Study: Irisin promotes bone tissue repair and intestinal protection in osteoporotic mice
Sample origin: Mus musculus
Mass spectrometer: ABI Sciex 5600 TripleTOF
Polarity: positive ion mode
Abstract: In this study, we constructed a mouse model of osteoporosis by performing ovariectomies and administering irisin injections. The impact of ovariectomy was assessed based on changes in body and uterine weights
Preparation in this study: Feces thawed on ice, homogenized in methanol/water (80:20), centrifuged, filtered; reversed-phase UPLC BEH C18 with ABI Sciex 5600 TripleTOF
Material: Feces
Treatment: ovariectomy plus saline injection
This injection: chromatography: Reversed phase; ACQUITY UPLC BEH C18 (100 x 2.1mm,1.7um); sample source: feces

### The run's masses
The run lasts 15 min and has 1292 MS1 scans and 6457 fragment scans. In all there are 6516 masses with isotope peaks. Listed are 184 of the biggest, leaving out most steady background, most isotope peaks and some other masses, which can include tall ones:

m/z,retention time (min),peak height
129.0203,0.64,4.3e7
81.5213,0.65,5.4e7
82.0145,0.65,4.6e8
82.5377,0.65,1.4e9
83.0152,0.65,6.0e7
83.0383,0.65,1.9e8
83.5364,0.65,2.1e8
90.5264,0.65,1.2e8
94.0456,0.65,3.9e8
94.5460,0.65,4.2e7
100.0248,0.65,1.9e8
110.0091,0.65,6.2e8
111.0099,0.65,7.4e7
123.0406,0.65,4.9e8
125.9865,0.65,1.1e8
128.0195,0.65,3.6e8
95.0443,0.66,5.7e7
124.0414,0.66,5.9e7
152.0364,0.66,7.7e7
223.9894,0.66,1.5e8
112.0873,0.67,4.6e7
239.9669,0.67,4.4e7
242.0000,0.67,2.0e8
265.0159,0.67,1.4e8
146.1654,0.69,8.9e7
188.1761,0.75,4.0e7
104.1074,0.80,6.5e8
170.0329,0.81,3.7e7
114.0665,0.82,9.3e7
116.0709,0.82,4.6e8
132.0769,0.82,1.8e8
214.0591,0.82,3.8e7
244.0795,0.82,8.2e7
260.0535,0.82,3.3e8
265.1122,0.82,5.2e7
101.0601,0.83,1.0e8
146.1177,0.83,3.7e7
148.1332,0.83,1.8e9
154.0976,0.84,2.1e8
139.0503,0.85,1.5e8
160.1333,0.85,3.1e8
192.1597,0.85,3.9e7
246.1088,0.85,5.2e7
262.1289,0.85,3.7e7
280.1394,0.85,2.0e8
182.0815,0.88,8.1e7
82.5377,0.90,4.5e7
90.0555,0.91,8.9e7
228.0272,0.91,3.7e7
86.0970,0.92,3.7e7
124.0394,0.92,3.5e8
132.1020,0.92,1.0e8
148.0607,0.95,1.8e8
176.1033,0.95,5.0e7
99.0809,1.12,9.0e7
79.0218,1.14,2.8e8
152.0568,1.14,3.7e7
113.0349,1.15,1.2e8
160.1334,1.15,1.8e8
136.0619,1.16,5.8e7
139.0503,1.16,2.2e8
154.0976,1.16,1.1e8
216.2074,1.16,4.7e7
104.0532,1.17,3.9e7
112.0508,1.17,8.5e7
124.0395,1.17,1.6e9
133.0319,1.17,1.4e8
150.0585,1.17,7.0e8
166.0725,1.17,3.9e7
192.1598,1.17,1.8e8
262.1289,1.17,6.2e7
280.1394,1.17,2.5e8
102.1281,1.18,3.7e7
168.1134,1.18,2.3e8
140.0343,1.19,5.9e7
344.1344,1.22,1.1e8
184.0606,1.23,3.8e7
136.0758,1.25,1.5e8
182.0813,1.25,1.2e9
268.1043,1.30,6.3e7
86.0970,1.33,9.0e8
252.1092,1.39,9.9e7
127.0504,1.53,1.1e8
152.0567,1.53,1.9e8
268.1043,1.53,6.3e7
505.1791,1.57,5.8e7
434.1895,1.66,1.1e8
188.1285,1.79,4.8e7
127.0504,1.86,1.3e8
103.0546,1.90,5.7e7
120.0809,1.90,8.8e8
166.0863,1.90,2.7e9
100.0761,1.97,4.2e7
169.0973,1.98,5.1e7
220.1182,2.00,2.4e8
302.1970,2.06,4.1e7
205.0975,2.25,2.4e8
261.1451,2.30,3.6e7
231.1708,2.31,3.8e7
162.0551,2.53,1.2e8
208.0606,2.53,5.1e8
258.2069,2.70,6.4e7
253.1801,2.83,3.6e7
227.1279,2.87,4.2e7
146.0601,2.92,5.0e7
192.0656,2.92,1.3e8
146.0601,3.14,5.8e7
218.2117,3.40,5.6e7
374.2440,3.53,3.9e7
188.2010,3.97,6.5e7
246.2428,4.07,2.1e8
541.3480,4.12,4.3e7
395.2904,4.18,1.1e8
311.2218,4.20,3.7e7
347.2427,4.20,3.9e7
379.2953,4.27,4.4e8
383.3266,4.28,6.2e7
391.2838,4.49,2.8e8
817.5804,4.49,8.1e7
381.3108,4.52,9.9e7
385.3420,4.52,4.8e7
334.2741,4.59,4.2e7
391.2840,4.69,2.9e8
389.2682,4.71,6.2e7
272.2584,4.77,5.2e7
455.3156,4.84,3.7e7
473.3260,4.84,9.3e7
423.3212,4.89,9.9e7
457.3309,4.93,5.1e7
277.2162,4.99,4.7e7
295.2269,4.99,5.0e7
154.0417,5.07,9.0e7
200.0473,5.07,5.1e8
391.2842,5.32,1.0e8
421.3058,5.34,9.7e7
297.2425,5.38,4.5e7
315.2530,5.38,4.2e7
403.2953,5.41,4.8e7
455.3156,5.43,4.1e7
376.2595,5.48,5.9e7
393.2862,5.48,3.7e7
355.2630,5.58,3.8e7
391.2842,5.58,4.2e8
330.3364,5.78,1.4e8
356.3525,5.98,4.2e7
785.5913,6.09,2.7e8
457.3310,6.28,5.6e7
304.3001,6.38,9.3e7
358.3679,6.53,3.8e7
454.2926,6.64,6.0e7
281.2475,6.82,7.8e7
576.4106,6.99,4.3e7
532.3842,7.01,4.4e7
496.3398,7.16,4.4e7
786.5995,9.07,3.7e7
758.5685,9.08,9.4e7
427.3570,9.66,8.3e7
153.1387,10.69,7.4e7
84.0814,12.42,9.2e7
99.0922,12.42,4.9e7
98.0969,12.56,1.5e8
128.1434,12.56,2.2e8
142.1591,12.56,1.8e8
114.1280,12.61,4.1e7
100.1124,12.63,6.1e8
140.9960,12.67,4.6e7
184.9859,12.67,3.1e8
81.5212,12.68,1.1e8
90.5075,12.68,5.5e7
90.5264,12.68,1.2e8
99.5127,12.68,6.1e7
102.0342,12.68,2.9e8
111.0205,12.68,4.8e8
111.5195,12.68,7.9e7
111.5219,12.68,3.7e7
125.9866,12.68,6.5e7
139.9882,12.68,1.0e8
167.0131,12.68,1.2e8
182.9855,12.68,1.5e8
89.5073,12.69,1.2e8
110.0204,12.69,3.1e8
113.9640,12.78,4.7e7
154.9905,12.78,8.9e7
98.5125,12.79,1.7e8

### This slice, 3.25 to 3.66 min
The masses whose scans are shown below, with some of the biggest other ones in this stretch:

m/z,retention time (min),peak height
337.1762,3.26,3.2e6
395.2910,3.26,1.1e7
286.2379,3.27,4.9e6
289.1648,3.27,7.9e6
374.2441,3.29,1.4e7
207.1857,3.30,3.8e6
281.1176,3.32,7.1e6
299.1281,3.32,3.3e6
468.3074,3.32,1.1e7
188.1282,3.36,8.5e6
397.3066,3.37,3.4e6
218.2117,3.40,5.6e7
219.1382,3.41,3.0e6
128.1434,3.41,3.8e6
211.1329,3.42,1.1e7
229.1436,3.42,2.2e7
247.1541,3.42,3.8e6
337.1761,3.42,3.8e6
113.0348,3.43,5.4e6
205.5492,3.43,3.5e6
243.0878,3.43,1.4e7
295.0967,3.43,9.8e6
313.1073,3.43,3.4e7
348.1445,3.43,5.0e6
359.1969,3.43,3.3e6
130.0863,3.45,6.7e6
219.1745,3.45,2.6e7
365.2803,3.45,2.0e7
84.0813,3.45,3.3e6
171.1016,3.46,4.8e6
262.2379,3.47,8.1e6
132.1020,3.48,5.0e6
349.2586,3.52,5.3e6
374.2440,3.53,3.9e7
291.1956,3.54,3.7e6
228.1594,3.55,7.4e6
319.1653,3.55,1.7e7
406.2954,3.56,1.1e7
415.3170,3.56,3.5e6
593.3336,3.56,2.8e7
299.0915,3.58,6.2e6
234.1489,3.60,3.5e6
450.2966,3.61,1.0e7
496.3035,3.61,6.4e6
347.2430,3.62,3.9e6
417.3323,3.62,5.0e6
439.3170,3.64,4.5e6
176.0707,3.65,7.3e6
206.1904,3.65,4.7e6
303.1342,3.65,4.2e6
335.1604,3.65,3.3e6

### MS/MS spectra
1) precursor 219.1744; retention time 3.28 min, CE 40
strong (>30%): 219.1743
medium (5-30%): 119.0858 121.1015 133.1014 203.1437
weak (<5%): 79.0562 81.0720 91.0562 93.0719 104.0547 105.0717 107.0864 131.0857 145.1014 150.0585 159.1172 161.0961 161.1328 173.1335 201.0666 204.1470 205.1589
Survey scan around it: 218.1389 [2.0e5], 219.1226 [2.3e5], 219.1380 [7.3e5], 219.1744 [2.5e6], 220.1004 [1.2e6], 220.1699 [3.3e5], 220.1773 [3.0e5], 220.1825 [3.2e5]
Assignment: Composition C15H23O+; not identified further. Confidence 1.00.
Peak formulas, by exact mass: m/z 107.0864 C8H11+ (C7H12O lost) | m/z 119.0858 C9H11+ (C6H12O lost) | m/z 121.1015 C9H13+ (C6H10O lost) | m/z 131.0857 C10H11+ (C5H12O lost) | m/z 133.1014 C10H13+ (C5H10O lost) | m/z 145.1014 C11H13+ (C4H10O lost) | m/z 159.1172 C12H15+ (C3H8O lost) | m/z 161.0961 C11H13O+ (C4H10 lost) | m/z 161.1328 C12H17+ (C3H6O lost) | m/z 173.1335 C13H17+ (C2H6O lost) | m/z 203.1437 C14H19O+ (CH4 lost) | m/z 205.1589 C14H21O+ (CH2 lost) | m/z 219.1743 C15H23O+ precursor

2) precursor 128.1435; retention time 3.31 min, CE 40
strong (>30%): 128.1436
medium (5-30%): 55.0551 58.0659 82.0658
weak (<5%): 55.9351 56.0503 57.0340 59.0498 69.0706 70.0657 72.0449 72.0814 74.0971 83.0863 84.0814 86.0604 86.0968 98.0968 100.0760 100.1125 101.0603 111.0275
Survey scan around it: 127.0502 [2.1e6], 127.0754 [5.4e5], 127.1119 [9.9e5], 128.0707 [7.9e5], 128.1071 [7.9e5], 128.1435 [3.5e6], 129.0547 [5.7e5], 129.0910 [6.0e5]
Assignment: Composition C8H18N+; not identified further. Confidence 1.00.
Peak formulas, by exact mass: m/z 55.0551 C4H7+ (C4H11N lost) | m/z 56.0503 C3H6N+ (C5H12 lost) | m/z 58.0659 C3H8N+ (C5H10 lost) | m/z 69.0706 C5H9+ (C3H9N lost) | m/z 70.0657 C4H8N+ (C4H10 lost) | m/z 72.0814 C4H10N+ (C4H8 lost) | m/z 74.0971 C4H12N+ (C4H6 lost) | m/z 83.0863 C6H11+ (C2H7N lost) | m/z 84.0814 C5H10N+ (C3H8 lost) | m/z 86.0968 C5H12N+ (C3H6 lost) | m/z 98.0968 C6H12N+ (C2H6 lost) | m/z 100.1125 C6H14N+ (C2H4 lost) | m/z 128.1436 C8H18N+ precursor

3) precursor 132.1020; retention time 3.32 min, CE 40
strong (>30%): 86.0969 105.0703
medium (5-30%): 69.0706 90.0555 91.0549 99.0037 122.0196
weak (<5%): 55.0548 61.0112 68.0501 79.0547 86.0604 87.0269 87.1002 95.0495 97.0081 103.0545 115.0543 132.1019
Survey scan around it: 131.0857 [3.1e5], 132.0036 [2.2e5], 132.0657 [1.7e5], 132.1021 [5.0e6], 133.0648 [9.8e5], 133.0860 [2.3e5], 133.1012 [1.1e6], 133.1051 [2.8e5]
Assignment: Likely formula C6H13NO2 ([M+H]+, ion C6H14NO2+). Confidence 0.99.
Chance of each structure for C6H13NO2 [M+H]+: 15% Leucine, CC(C)CC(N)C(=O)O | 4% Isoleucine, CCC(C)C(N)C(=O)O | 4% Norleucine, CCCCC(N)C(=O)O | 77% none of these
Peak formulas, by exact mass: m/z 69.0706 C5H9+ (CH5NO2 lost) | m/z 79.0547 C6H7+ (2 H2O + NH3 lost) | m/z 86.0969 C5H12N+ (CH2O2 lost) | m/z 90.0555 C3H8NO2+ (C3H6 lost) | m/z 132.1019 C6H14NO2+ precursor

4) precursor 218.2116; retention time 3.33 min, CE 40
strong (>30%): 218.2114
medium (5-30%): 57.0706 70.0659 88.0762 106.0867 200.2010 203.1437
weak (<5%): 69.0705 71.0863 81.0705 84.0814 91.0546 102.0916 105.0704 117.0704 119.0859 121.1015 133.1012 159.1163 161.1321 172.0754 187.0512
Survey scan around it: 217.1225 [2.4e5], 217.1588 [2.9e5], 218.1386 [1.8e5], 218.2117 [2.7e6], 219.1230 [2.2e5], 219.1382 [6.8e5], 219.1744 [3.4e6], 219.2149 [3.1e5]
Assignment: Composition C12H28NO2+; not identified further. Confidence 1.00.
Peak formulas, by exact mass: m/z 57.0706 C4H9+ (C8H19NO2 lost) | m/z 69.0705 C5H9+ | m/z 71.0863 C5H11+ (C7H17NO2 lost) | m/z 81.0705 C6H9+ | m/z 200.2010 C12H26NO+ (H2O lost) | m/z 218.2114 C12H28NO2+ precursor

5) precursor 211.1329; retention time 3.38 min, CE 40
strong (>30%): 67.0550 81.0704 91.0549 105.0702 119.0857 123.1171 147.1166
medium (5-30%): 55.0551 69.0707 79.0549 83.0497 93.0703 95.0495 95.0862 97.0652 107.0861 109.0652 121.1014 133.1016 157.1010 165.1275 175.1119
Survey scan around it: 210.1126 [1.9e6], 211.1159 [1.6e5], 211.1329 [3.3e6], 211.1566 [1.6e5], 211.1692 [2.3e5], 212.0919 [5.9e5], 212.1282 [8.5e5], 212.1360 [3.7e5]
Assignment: Composition C12H19O3+; not identified further. Possibly formed in the source. Confidence 1.00.
Peak formulas, by exact mass: m/z 55.0551 C4H7+ (C8H12O3 lost) | m/z 67.0550 C5H7+ (C7H12O3 lost) | m/z 69.0707 C5H9+ (C7H10O3 lost) | m/z 79.0549 C6H7+ (C6H12O3 lost) | m/z 81.0704 C6H9+ (C6H10O3 lost) | m/z 83.0497 C5H7O+ (C7H12O2 lost) | m/z 91.0549 C7H7+ (C5H12O3 lost) | m/z 93.0703 C7H9+ (C5H10O3 lost) | m/z 95.0495 C6H7O+ (C6H12O2 lost) | m/z 95.0862 C7H11+ (C5H8O3 lost) | m/z 97.0652 C6H9O+ (C6H10O2 lost) | m/z 105.0702 C8H9+ (C4H10O3 lost) | m/z 107.0861 C8H11+ (C4H8O3 lost) | m/z 109.0652 C7H9O+ (C5H10O2 lost) | m/z 119.0857 C9H11+ (C3H8O3 lost) | m/z 121.1014 C9H13+ (C3H6O3 lost) | m/z 123.1171 C9H15+ (C3H4O3 lost) | m/z 133.1016 C10H13+ (C2H6O3 lost) | m/z 147.1166 C11H15+ (CH2O2 + H2O lost) | m/z 157.1010 C12H13+ (3 H2O lost) | m/z 165.1275 C11H17O+ (CH2O2 lost) | m/z 175.1119 C12H15O+ (2 H2O lost)

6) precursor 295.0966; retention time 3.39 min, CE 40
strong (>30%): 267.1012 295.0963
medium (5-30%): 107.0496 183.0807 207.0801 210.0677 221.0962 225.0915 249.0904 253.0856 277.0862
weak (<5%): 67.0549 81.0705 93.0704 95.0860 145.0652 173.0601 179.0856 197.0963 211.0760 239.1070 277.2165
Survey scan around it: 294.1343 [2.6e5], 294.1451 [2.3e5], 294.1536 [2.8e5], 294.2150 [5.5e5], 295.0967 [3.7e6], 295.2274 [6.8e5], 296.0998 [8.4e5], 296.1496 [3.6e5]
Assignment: Composition C18H15O4+; not identified further. Confidence 1.00.
Peak formulas, by exact mass: m/z 67.0549 C5H7+ | m/z 81.0705 C6H9+ | m/z 93.0704 C7H9+ | m/z 107.0496 C7H7O+ (C11H8O3 lost) | m/z 145.0652 C10H9O+ (C8H6O3 lost) | m/z 173.0601 C11H9O2+ (C7H6O2 lost) | m/z 179.0856 C14H11+ (C4H4O4 lost) | m/z 183.0807 C13H11O+ (C5H4O3 lost) | m/z 197.0963 C14H13O+ (C4H2O3 lost) | m/z 210.0677 C14H10O2+• | m/z 211.0760 C14H11O2+ (C4H4O2 lost) | m/z 221.0962 C16H13O+ (C2H2O3 lost) | m/z 225.0915 C15H13O2+ (C3H2O2 lost) | m/z 239.1070 C16H15O2+ (C2O2 lost) | m/z 277.0862 C18H13O3+ (H2O lost) | m/z 295.0963 C18H15O4+ precursor

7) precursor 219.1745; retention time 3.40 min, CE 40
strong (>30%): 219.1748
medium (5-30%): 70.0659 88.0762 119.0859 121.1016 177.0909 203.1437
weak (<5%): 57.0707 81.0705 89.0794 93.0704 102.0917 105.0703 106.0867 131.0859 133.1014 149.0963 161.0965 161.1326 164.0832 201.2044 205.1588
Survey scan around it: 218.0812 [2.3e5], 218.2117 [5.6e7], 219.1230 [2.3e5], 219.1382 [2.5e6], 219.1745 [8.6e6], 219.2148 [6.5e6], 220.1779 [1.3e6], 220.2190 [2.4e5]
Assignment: Fragments with one fitting formula: 161.1326 C12H17+, 149.0963 C10H13O+, 133.1014 C10H13+, 131.0859 C10H11+, 121.1016 C9H13+, 119.0859 C9H11+, 105.0703 C8H9+, 93.0704 C7H9+, 81.0705 C6H9+, 57.0707 C4H9+. Formula: undetermined. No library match. The spectrum may be mixed.

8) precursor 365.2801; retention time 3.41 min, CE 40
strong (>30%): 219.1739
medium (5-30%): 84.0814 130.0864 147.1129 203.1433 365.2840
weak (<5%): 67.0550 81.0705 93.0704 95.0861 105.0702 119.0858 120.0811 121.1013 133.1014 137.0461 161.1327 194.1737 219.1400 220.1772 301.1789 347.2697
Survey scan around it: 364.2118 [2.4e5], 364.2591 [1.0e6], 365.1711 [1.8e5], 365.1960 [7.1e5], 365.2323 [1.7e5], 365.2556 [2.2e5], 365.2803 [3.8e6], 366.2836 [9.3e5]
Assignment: Likely formula C21H36N2O3 ([M+H]+, ion C21H37N2O3+).

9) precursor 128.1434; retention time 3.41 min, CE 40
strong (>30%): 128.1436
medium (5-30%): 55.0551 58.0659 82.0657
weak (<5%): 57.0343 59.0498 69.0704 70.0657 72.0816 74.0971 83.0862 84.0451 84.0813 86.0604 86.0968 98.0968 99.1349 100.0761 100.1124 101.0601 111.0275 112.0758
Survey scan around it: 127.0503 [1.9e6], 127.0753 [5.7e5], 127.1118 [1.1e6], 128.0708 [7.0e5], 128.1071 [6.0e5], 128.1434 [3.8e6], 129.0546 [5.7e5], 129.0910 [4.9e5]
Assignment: Composition C8H18N+; not identified further. Confidence 1.00.
Peak formulas, by exact mass: m/z 55.0551 C4H7+ (C4H11N lost) | m/z 58.0659 C3H8N+ (C5H10 lost) | m/z 69.0704 C5H9+ (C3H9N lost) | m/z 70.0657 C4H8N+ (C4H10 lost) | m/z 72.0816 C4H10N+ (C4H8 lost) | m/z 74.0971 C4H12N+ (C4H6 lost) | m/z 83.0862 C6H11+ (C2H7N lost) | m/z 84.0813 C5H10N+ (C3H8 lost) | m/z 86.0968 C5H12N+ (C3H6 lost) | m/z 98.0968 C6H12N+ (C2H6 lost) | m/z 100.1124 C6H14N+ (C2H4 lost) | m/z 128.1436 C8H18N+ precursor

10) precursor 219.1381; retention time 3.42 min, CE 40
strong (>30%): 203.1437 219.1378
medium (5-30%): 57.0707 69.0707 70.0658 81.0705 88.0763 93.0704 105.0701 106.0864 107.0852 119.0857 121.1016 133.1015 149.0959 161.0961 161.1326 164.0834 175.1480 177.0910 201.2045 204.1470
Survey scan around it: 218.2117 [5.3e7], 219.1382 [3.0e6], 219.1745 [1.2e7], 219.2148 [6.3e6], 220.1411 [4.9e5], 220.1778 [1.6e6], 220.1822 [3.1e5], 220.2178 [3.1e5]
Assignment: Composition C14H19O2+; not identified further. The spectrum may be mixed.

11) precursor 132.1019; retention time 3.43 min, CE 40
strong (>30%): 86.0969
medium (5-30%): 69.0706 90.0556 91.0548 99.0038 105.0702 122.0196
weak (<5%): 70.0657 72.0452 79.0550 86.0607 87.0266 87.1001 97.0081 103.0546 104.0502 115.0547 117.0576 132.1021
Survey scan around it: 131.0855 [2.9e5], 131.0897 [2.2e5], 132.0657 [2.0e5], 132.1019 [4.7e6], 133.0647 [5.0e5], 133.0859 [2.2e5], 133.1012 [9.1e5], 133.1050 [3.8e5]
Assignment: Likely formula C6H13NO2 ([M+H]+, ion C6H14NO2+). Confidence 0.99.
Chance of each structure for C6H13NO2 [M+H]+: 15% Leucine, CC(C)CC(N)C(=O)O | 4% Isoleucine, CCC(C)C(N)C(=O)O | 4% Norleucine, CCCCC(N)C(=O)O | 77% none of these
Peak formulas, by exact mass: m/z 69.0706 C5H9+ (CH5NO2 lost) | m/z 86.0969 C5H12N+ (CH2O2 lost) | m/z 90.0556 C3H8NO2+ (C3H6 lost) | m/z 132.1021 C6H14NO2+ precursor

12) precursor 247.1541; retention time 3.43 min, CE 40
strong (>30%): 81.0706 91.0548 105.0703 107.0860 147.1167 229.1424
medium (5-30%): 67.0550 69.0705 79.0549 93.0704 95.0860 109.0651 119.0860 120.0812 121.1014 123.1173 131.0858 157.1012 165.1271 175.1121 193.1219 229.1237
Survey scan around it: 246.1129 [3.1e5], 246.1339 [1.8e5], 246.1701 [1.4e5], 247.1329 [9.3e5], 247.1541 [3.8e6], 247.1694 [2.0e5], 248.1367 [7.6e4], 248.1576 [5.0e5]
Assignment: Mass differences fit 3 H2O to 193.1219. Fragments with one fitting formula: 123.1173 C9H15+, 120.0812 C8H10N+, 95.0860 C7H11+, 81.0706 C6H9+, 79.0549 C6H7+, 69.0705 C5H9+, 67.0550 C5H7+. Formula: undetermined. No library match.

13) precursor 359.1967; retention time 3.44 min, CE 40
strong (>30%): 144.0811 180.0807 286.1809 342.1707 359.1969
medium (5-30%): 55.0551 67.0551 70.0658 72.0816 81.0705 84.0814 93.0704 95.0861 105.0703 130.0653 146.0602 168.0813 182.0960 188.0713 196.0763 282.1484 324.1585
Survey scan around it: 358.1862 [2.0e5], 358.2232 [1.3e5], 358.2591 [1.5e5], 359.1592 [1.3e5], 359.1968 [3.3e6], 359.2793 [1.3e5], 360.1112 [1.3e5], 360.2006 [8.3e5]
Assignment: Likely formula C20H26N2O4 ([M+H]+, ion C20H27N2O4+). Confidence 0.86.
Chance of each structure for C20H26N2O4 [M+H]+: 15% O=C(O)CCCCCCCC1NC(C(=O)O)Cc2c1[nH]c1ccccc21 (in silico) | 85% none of these
Peak formulas, by exact mass: m/z 55.0551 C4H7+ | m/z 67.0551 C5H7+ | m/z 70.0658 C4H8N+ | m/z 72.0816 C4H10N+ | m/z 81.0705 C6H9+ | m/z 84.0814 C5H10N+ | m/z 93.0704 C7H9+ | m/z 95.0861 C7H11+ | m/z 105.0703 C8H9+ | m/z 130.0653 C9H8N+ | m/z 144.0811 C10H10N+ | m/z 146.0602 C9H8NO+ | m/z 168.0813 C12H10N+ (C8H17NO4 lost) | m/z 180.0807 C13H10N+ (C7H17NO4 lost) | m/z 188.0713 C11H10NO2+ (C9H17NO2 lost) | m/z 196.0763 C13H10NO+ (C7H17NO3 lost) | m/z 286.1809 C18H24NO2+ (C2H3NO2 lost) | m/z 342.1707 C20H24NO4+ (NH3 lost) | m/z 359.1969 C20H27N2O4+ precursor

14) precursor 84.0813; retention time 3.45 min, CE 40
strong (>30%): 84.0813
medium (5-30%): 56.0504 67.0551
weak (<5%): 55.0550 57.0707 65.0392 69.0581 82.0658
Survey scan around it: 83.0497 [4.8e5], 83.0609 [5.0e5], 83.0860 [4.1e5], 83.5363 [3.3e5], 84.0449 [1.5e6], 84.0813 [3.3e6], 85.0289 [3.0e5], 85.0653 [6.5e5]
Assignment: Likely formula C5H9N ([M+H]+, ion C5H10N+). Confidence 0.82.
Peak formulas, by exact mass: m/z 55.0550 C4H7+ (CH3N lost) | m/z 56.0504 C3H6N+ (C2H4 lost) | m/z 57.0707 C4H9+ (HCN lost) | m/z 67.0551 C5H7+ (NH3 lost) | m/z 84.0813 C5H10N+ precursor

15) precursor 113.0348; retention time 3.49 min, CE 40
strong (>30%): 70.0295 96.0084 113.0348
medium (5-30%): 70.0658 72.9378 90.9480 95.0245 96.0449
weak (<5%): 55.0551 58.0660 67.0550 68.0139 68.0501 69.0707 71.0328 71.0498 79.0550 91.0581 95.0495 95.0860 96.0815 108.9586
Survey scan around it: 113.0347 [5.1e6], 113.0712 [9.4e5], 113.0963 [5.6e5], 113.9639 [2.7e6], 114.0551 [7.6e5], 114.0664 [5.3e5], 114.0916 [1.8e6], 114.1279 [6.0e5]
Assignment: [M+H]+, C4H4N2O2, O=c1cc[nH]c(=O)[nH]1, Uracil [level 2] Stereochemistry is not determined.
Peak formulas, by exact mass: m/z 68.0139 C3H2NO+ (CH3NO lost) | m/z 70.0295 C3H4NO+ (HNCO lost) | m/z 95.0245 C4H3N2O+ (H2O lost) | m/z 96.0084 C4H2NO2+ (NH3 lost) | m/z 113.0348 C4H5N2O2+ precursor

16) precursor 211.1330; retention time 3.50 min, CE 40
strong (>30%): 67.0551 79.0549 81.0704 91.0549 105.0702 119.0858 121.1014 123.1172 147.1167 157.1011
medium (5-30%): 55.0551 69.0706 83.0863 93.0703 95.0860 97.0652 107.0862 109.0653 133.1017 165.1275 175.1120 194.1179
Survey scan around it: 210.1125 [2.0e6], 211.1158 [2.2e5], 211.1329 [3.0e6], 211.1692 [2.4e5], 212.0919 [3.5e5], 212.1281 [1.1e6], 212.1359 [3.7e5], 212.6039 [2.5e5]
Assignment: Composition C12H19O3+; not identified further. Confidence 1.00.
Peak formulas, by exact mass: m/z 55.0551 C4H7+ (C8H12O3 lost) | m/z 67.0551 C5H7+ (C7H12O3 lost) | m/z 69.0706 C5H9+ (C7H10O3 lost) | m/z 79.0549 C6H7+ (C6H12O3 lost) | m/z 81.0704 C6H9+ (C6H10O3 lost) | m/z 83.0863 C6H11+ (C6H8O3 lost) | m/z 91.0549 C7H7+ (C5H12O3 lost) | m/z 93.0703 C7H9+ (C5H10O3 lost) | m/z 95.0860 C7H11+ (C5H8O3 lost) | m/z 97.0652 C6H9O+ (C6H10O2 lost) | m/z 105.0702 C8H9+ (C4H10O3 lost) | m/z 107.0862 C8H11+ (C4H8O3 lost) | m/z 109.0653 C7H9O+ (C5H10O2 lost) | m/z 119.0858 C9H11+ (C3H8O3 lost) | m/z 121.1014 C9H13+ (C3H6O3 lost) | m/z 123.1172 C9H15+ (C3H4O3 lost) | m/z 133.1017 C10H13+ (C2H6O3 lost) | m/z 147.1167 C11H15+ (CH2O2 + H2O lost) | m/z 157.1011 C12H13+ (3 H2O lost) | m/z 165.1275 C11H17O+ (CH2O2 lost) | m/z 175.1120 C12H15O+ (2 H2O lost)

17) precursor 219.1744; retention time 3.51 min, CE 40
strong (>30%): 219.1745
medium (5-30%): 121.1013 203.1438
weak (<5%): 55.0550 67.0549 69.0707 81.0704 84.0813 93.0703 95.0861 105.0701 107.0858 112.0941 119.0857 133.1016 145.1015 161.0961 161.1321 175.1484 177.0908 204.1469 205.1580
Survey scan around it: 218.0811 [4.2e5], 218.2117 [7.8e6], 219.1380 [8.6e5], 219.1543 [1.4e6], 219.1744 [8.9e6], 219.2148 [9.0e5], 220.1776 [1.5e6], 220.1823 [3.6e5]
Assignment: Composition C15H23O+; not identified further. Confidence 1.00. Likely class: Benzene and substituted derivatives.
Peak formulas, by exact mass: m/z 55.0550 C4H7+ (C11H16O lost) | m/z 67.0549 C5H7+ (C10H16O lost) | m/z 69.0707 C5H9+ (C10H14O lost) | m/z 81.0704 C6H9+ (C9H14O lost) | m/z 93.0703 C7H9+ (C8H14O lost) | m/z 95.0861 C7H11+ (C8H12O lost) | m/z 105.0701 C8H9+ (C7H14O lost) | m/z 107.0858 C8H11+ (C7H12O lost) | m/z 119.0857 C9H11+ (C6H12O lost) | m/z 121.1013 C9H13+ (C6H10O lost) | m/z 133.1016 C10H13+ (C5H10O lost) | m/z 145.1015 C11H13+ (C4H10O lost) | m/z 161.0961 C11H13O+ (C4H10 lost) | m/z 161.1321 C12H17+ (C3H6O lost) | m/z 175.1484 C13H19+ (C2H4O lost) | m/z 203.1438 C14H19O+ (CH4 lost) | m/z 219.1745 C15H23O+ precursor

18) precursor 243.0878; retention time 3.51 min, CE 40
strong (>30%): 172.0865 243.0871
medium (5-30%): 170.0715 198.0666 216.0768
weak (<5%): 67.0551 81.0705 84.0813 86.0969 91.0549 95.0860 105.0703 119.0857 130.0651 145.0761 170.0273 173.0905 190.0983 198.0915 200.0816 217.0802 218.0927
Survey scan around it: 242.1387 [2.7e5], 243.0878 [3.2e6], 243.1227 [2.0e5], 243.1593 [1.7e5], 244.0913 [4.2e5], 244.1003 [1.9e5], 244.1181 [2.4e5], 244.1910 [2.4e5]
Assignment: [M+H]+ of lumichrome (C12H10N4O2); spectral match. Cc1cc2nc3c(O)nc(O)nc3nc2cc1C Stereochemistry is not determined.
Peak formulas, by exact mass: m/z 130.0651 C9H8N+ (C3H3N3O2 lost) | m/z 145.0761 C9H9N2+ (C3H2N2O2 lost) | m/z 170.0715 C10H8N3+ (C2H3NO2 lost) | m/z 198.0666 C11H8N3O+ (CH3NO lost) | m/z 200.0816 C11H10N3O+ (HNCO lost) | m/z 216.0768 C11H10N3O2+ (HCN lost) | m/z 243.0871 C12H11N4O2+ precursor

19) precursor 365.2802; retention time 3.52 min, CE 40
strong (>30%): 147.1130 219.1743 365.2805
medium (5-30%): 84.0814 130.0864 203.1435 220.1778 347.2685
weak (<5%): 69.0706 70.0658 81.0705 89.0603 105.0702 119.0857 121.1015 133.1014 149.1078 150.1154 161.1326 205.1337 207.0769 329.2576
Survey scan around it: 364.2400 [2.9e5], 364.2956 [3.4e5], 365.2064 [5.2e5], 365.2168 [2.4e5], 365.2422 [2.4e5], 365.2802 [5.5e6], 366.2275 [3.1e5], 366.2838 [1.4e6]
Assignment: Likely formula C21H36N2O3 ([M+H]+, ion C21H37N2O3+). Confidence 0.94.
Chance of each structure for C21H36N2O3 [M+H]+: 8% CC(C)(C)c1cc(CNCCCCC(N)C(=O)O)cc(C(C)(C)C)c1O (in silico) | 6% CC(C)(C)c1cc(CNC(CCCCN)C(=O)O)cc(C(C)(C)C)c1O (in silico) | 86% none of these
Peak formulas, by exact mass: m/z 84.0814 C5H10N+ | m/z 130.0864 C6H12NO2+ | m/z 147.1130 C6H15N2O2+ | m/z 203.1435 C14H19O+ (C7H18N2O2 lost) | m/z 219.1743 C15H23O+ (C6H14N2O2 lost) | m/z 365.2805 C21H37N2O3+ precursor

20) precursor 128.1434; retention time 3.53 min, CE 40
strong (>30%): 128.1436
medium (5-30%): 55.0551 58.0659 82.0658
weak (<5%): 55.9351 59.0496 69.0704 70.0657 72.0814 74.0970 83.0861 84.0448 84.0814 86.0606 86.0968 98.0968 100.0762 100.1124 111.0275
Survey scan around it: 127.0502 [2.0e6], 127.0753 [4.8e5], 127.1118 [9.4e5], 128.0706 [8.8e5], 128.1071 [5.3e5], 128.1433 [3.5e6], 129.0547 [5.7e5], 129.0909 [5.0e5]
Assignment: Composition C8H18N+; not identified further. Confidence 1.00.
Peak formulas, by exact mass: m/z 55.0551 C4H7+ (C4H11N lost) | m/z 58.0659 C3H8N+ (C5H10 lost) | m/z 69.0704 C5H9+ (C3H9N lost) | m/z 70.0657 C4H8N+ (C4H10 lost) | m/z 72.0814 C4H10N+ (C4H8 lost) | m/z 74.0970 C4H12N+ (C4H6 lost) | m/z 83.0861 C6H11+ (C2H7N lost) | m/z 84.0814 C5H10N+ (C3H8 lost) | m/z 86.0968 C5H12N+ (C3H6 lost) | m/z 98.0968 C6H12N+ (C2H6 lost) | m/z 100.1124 C6H14N+ (C2H4 lost) | m/z 128.1436 C8H18N+ precursor

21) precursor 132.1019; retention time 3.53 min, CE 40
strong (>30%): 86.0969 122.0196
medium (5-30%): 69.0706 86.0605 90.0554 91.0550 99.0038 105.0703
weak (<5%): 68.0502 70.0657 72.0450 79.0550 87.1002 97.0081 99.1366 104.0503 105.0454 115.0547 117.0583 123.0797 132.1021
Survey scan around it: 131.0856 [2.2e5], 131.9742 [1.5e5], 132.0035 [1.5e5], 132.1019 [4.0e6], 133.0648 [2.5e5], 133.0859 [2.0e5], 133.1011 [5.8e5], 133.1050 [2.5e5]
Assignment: Likely formula C6H13NO2 ([M+H]+, ion C6H14NO2+). Confidence 0.97. Likely class: Carboxylic acids and derivatives.
Chance of each structure for C6H13NO2 [M+H]+: 15% Leucine, CC(C)CC(N)C(=O)O | 4% Isoleucine, CCC(C)C(N)C(=O)O | 4% Norleucine, CCCCC(N)C(=O)O | 77% none of these
Peak formulas, by exact mass: m/z 69.0706 C5H9+ (CH5NO2 lost) | m/z 86.0605 C4H8NO+ (C2H6O lost) | m/z 86.0969 C5H12N+ (CH2O2 lost) | m/z 90.0554 C3H8NO2+ (C3H6 lost) | m/z 132.1021 C6H14NO2+ precursor

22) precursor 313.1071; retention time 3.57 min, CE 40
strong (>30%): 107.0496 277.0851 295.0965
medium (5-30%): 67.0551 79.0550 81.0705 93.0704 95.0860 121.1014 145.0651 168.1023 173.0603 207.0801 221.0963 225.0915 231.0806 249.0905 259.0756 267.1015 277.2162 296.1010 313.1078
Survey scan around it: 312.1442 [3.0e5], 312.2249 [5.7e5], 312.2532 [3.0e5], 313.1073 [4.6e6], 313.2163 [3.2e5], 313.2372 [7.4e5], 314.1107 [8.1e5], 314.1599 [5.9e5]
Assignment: Likely formula C18H16O5 ([M+H]+, ion C18H17O5+). Confidence 0.82.
Peak formulas, by exact mass: m/z 67.0551 C5H7+ | m/z 79.0550 C6H7+ | m/z 81.0705 C6H9+ | m/z 93.0704 C7H9+ | m/z 95.0860 C7H11+ | m/z 107.0496 C7H7O+ | m/z 145.0651 C10H9O+ (C8H8O4 lost) | m/z 173.0603 C11H9O2+ (C7H8O3 lost) | m/z 221.0963 C16H13O+ (C2H4O4 lost) | m/z 225.0915 C15H13O2+ (C3H4O3 lost) | m/z 231.0806 C17H11O+ | m/z 259.0756 C18H11O2+ (3 H2O lost) | m/z 267.1015 C17H15O3+ (CH2O2 lost) | m/z 295.0965 C18H15O4+ (H2O lost) | m/z 313.1078 C18H17O5+ precursor

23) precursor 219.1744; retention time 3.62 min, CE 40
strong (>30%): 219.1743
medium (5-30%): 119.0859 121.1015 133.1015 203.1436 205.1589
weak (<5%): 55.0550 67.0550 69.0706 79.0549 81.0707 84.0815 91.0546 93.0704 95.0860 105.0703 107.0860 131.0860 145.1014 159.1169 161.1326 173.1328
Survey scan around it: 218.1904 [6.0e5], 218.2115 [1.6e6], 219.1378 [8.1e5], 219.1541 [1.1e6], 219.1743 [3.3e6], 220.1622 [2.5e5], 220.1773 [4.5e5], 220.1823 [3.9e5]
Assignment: Elutes with scan 19, which has this ion among its fragments, so it may be a piece broken off in the ion source. Going by this scan only: Mass differences fit C2H6O to 173.1328. Fragments with one fitting formula: 173.1328 C13H17+, 161.1326 C12H17+, 159.1169 C12H15+, 145.1014 C11H13+, 133.1015 C10H13+, 131.0860 C10H11+, 121.1015 C9H13+, 119.0859 C9H11+, 107.0860 C8H11+, 105.0703 C8H9+, 95.0860 C7H11+, 93.0704 C7H9+, 91.0546 C7H7+, 81.0707 C6H9+, 79.0549 C6H7+, 69.0706 C5H9+, 67.0550 C5H7+, 55.0550 C4H7+. Formula: undetermined. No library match.

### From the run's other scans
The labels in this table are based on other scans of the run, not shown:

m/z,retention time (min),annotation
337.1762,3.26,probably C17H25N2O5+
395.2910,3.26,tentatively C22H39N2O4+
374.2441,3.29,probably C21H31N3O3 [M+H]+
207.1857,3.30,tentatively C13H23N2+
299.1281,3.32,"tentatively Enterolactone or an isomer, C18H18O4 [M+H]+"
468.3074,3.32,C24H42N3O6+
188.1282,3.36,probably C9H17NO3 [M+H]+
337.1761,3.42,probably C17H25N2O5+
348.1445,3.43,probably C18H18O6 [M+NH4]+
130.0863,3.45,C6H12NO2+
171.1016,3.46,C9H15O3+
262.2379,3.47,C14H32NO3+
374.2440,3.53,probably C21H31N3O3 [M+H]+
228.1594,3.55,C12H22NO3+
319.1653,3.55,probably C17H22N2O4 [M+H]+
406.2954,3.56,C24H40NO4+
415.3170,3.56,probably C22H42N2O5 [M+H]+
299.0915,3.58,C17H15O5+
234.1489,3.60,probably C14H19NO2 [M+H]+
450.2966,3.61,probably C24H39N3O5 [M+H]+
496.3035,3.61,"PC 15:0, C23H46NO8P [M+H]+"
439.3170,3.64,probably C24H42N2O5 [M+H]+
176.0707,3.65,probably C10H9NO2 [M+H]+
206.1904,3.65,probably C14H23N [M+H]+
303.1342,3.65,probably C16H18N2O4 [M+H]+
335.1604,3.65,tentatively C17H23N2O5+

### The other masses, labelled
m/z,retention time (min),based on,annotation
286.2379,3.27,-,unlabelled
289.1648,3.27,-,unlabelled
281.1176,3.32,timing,probably [M+H-H2O]+ of the molecule that gives 299.1281 (tentatively Enterolactone or an isomer)
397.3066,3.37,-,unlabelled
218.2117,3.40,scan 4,C12H28NO2+
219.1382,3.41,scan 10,probably C14H19O2+ (the spectrum may be mixed)
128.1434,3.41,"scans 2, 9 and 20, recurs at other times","C8H18N+ (perhaps background, or a peak's tail)"
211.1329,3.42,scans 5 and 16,C12H19O3+
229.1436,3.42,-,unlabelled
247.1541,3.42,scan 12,unlabelled
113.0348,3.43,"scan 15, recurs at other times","putatively Uracil, C4H4N2O2 [M+H]+ (perhaps background, or a peak's tail)"
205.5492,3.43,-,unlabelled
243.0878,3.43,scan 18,"putatively lumichrome, C12H10N4O2 [M+H]+"
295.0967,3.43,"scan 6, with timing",probably [M+H-2H2O]+ of the molecule that gives 348.1445 (C18H18O6)
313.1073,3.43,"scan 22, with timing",probably [M+H-H2O]+ of the molecule that gives 348.1445 (C18H18O6)
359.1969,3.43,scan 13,probably C20H26N2O4 [M+H]+
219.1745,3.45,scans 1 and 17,C15H23O+
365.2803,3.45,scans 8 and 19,probably C21H36N2O3 [M+H]+
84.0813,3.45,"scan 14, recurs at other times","probably C5H9N [M+H]+ (perhaps background, or a peak's tail)"
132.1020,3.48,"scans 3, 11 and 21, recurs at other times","probably C6H13NO2 [M+H]+ (perhaps background, or a peak's tail)"
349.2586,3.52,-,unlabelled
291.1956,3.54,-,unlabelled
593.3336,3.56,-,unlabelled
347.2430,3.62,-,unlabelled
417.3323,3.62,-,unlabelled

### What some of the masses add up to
- At 3.32 min, 2 masses probably come from one molecule, tentatively Enterolactone or an isomer (C18H18O4): 299.1281 [M+H]+ and 281.1176 [M+H-H2O]+.
- At 3.43 min, 3 masses probably come from one molecule, C18H18O6: 348.1445 [M+NH4]+, 313.1073 [M+H-H2O]+ and 295.0967 [M+H-2H2O]+.